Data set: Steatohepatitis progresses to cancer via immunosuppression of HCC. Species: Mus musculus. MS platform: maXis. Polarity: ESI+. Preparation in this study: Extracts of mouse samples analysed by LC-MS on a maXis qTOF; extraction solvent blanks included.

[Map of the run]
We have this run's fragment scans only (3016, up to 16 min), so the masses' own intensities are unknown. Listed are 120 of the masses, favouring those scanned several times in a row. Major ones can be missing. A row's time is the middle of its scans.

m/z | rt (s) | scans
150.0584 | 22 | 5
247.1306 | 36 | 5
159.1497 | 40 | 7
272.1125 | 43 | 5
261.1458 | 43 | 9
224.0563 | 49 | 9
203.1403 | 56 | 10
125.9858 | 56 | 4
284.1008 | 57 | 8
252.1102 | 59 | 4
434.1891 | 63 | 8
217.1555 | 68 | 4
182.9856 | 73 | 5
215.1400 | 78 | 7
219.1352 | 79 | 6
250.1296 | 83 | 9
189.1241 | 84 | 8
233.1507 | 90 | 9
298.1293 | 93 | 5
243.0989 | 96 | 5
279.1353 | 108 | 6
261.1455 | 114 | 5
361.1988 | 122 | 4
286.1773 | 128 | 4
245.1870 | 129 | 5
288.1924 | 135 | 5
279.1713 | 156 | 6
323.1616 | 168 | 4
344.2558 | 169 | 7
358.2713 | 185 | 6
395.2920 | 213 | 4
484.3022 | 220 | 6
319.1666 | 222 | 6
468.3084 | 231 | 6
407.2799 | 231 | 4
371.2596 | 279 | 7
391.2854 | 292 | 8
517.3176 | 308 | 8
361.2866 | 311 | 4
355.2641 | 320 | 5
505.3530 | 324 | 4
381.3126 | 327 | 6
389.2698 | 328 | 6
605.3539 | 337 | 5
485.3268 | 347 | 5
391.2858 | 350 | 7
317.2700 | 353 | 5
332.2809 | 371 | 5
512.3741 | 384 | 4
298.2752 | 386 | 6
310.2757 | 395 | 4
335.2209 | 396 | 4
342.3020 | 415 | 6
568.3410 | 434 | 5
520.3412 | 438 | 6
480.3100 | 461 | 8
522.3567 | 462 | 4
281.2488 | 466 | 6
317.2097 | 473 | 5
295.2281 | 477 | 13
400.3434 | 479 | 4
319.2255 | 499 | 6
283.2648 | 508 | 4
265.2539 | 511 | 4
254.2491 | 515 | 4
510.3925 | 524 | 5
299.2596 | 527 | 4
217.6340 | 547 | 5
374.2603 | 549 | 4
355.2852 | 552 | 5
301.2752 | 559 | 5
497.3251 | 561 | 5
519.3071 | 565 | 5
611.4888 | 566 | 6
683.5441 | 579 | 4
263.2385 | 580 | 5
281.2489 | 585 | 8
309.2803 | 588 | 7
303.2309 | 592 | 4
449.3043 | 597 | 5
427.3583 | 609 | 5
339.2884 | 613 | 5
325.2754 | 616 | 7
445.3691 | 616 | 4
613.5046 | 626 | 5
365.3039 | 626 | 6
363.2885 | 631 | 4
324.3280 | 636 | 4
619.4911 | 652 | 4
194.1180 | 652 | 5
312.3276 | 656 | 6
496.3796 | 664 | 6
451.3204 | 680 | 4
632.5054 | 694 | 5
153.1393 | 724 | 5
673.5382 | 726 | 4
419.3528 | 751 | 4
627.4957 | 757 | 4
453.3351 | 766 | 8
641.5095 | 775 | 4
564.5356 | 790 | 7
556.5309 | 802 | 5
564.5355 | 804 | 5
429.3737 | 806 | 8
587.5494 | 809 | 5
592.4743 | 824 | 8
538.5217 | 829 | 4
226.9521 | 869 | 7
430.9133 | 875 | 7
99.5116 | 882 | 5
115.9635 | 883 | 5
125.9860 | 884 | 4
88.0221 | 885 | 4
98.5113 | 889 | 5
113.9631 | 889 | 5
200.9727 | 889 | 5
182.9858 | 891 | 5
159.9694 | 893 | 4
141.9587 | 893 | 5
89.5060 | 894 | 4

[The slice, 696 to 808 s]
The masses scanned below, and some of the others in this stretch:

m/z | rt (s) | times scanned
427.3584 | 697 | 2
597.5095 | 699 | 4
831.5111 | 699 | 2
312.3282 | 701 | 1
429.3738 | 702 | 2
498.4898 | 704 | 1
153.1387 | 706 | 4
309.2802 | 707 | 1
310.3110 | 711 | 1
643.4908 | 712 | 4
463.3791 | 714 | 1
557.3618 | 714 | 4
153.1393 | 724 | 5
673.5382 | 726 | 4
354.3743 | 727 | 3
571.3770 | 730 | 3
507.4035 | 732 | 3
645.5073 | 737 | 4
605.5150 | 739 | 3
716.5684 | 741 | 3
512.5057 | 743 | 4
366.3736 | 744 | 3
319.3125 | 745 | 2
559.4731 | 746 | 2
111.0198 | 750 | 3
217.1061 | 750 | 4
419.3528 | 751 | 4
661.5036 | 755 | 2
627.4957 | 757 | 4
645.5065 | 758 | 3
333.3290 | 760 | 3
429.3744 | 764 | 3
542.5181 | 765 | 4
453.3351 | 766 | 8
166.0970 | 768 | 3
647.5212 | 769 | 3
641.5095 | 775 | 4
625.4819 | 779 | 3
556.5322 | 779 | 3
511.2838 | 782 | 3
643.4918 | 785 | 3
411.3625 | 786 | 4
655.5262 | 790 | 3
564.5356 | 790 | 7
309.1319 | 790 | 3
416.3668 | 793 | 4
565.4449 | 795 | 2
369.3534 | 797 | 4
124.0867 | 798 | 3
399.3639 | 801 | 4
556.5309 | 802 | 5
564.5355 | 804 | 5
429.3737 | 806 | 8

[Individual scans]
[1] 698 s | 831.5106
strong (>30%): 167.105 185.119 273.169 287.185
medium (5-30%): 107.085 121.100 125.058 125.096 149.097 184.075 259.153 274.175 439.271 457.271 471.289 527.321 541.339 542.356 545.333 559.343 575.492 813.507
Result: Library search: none. No formula scored well. Fragments with one fitting formula: 149.097 C10H13O+, 125.096 C8H13O+, 107.085 C8H11+.

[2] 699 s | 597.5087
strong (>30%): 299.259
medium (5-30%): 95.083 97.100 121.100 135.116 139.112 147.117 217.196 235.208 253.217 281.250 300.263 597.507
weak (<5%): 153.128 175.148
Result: Ion formula probably C36H69O6+. Estimated probability 0.81.
Peaks: 121.100 C9H13+; 135.116 C10H15+; 139.112 C9H15O+; 147.117 C11H15+; 153.128 C10H17O+; 175.148 C13H19+; 217.196 C16H25+; 253.217 C16H29O2+; 299.259 C18H35O3+; 597.507 C36H69O6+ (precursor)

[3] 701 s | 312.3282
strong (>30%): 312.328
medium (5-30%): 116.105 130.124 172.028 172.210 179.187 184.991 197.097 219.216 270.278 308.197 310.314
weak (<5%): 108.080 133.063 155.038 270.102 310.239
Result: Ion formula probably C20H42NO+. This scan alone may not settle the call.

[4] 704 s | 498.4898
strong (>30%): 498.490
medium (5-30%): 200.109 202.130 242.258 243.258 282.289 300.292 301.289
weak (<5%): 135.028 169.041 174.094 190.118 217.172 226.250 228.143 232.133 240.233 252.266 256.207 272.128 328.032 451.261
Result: Ion formula probably C31H64NO3+. This scan alone may not settle the call.

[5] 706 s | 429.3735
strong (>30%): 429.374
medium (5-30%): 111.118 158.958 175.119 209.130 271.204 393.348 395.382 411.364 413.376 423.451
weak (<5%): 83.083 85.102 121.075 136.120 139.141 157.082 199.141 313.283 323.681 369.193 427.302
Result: Ion formula C29H49O2+; adduct and structure open.

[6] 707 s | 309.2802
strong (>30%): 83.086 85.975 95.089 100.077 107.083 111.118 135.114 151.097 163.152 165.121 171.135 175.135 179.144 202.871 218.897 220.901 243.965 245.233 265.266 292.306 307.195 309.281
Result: Ion formula probably C20H37O2+. Some main peaks are unassigned, so the spectrum may be mixed.

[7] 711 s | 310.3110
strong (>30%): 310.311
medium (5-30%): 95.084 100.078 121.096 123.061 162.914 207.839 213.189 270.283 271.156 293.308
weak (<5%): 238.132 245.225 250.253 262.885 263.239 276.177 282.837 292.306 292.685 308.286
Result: Ion formula probably C20H40NO+. This scan alone may not settle the call.

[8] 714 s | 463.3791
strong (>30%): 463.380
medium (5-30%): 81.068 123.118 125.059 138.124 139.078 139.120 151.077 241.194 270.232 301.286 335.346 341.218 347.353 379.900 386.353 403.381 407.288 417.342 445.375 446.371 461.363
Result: Ion formula probably C29H51O4+. This scan alone may not settle the call.

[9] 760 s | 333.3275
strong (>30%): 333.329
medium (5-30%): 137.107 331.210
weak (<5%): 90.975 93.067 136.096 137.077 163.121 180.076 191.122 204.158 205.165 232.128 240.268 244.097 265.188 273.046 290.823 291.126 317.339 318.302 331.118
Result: Ion formula probably C22H41N2+.

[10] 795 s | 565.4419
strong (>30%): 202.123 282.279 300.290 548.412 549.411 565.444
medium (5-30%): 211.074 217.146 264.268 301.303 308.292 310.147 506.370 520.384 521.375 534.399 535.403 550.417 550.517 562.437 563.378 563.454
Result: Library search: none. Candidate ion formulas, none certain: C33H61N2O3S+, score 0.20. Neutral losses: NH3 to 548.412, CH5N to 534.399, C2H7N to 520.384.

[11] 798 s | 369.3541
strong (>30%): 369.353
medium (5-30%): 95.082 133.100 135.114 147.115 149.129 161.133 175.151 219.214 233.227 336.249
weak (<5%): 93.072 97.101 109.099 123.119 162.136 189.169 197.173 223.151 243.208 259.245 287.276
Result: Ion formula probably C27H45+.

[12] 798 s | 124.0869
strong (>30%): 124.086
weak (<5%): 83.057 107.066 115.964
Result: Ion formula C6H10N3+; adduct and structure open. This scan alone may not settle the call.

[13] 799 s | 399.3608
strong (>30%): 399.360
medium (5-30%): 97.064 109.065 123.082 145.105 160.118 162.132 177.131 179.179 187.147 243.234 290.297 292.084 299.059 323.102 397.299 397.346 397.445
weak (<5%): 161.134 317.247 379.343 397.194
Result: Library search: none. No formula scored well. Fragments with one fitting formula: 109.065 C7H9O+.

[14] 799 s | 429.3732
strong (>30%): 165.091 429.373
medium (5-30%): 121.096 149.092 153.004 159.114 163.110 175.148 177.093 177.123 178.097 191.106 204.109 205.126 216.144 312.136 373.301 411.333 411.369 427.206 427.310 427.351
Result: Ion formula C29H49O2+; adduct and structure open.

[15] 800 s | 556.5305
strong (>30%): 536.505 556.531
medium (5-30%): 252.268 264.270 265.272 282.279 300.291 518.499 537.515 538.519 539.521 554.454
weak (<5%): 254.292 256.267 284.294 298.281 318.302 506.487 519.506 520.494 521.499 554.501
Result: Ion formula C34H70NO4+; adduct and structure open. This scan alone may not settle the call.

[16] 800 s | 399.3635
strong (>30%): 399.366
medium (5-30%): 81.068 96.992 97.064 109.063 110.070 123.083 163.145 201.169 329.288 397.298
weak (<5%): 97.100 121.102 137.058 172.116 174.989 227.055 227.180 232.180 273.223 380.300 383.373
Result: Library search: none. No formula scored well. Fragments with one fitting formula: 121.102 C9H13+.

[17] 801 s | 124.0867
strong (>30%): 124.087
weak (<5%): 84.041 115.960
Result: Ion formula probably C6H10N3+. This scan alone may not settle the call.

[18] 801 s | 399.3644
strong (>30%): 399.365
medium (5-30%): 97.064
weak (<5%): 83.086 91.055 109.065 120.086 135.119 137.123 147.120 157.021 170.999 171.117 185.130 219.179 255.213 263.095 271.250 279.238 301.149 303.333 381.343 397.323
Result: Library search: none. No formula scored well. Fragments with one fitting formula: 171.117 C13H15+, 83.086 C6H11+.

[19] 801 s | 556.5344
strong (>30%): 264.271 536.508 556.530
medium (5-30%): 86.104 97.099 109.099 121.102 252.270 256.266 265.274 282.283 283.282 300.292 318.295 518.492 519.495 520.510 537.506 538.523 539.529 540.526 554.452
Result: Ion formula C34H70NO4+; adduct and structure open. This scan alone may not settle the call.

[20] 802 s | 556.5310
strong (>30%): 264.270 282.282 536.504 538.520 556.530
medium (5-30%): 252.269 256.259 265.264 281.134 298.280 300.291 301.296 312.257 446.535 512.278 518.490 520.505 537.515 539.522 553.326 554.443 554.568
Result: Ion formula C34H70NO4+; adduct and structure open. This scan alone may not settle the call.

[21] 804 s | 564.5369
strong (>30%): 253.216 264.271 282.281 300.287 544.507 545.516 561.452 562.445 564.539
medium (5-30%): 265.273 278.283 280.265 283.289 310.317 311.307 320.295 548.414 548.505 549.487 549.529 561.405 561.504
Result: Ion formula probably C36H70NO3+.

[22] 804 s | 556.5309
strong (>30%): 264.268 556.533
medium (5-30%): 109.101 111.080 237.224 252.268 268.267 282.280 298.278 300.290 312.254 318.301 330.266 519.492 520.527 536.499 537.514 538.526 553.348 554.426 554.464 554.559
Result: Tentatively the lipid Cer 34:0;O3 (C34H69NO4, [M+H]+).

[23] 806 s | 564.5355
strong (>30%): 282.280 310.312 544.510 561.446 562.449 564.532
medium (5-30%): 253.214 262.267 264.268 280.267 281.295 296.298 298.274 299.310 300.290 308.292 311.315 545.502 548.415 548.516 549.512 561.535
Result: Ion formula probably C36H70NO3+. This scan alone may not settle the call.

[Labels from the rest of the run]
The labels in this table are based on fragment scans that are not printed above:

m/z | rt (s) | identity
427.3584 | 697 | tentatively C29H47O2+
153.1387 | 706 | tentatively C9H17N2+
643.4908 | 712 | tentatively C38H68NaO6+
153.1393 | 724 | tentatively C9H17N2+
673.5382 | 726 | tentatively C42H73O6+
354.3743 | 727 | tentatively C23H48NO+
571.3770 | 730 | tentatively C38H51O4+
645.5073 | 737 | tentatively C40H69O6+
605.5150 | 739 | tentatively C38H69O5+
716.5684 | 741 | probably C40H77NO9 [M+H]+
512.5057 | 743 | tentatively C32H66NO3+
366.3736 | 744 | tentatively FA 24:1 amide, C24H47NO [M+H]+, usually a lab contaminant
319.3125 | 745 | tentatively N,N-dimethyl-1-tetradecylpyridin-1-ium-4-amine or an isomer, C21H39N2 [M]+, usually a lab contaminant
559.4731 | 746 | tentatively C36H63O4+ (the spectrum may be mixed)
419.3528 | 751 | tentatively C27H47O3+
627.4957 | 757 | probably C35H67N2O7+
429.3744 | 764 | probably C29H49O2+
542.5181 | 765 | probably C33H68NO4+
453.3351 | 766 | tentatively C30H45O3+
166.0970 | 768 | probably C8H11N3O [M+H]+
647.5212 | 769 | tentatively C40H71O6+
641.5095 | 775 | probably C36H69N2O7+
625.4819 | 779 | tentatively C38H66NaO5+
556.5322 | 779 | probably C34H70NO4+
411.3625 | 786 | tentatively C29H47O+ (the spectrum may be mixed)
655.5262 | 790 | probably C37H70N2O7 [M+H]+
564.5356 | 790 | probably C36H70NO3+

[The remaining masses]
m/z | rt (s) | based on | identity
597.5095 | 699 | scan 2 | tentatively C36H69O6+
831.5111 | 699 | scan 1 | not assigned
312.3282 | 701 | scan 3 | tentatively C20H42NO+
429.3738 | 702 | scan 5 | probably C29H49O2+
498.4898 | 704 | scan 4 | tentatively C31H64NO3+
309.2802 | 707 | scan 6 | tentatively C20H37O2+ (the spectrum may be mixed)
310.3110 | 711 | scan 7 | tentatively C20H40NO+
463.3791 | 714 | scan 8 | tentatively C29H51O4+
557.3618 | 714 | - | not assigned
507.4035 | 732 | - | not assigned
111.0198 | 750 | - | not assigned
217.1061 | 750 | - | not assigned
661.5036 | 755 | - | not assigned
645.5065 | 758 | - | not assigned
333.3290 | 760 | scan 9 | tentatively C22H41N2+
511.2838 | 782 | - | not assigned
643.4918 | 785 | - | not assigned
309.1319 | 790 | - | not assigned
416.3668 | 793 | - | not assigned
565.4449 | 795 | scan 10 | not assigned
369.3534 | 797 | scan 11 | tentatively C27H45+
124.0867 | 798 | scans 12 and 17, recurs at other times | probably C6H10N3+ (perhaps background, or a peak's tail)
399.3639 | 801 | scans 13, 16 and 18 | not assigned
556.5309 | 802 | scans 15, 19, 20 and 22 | tentatively Cer 34:0;O3, C34H69NO4 [M+H]+
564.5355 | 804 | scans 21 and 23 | tentatively C36H70NO3+
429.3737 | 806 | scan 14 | probably C29H49O2+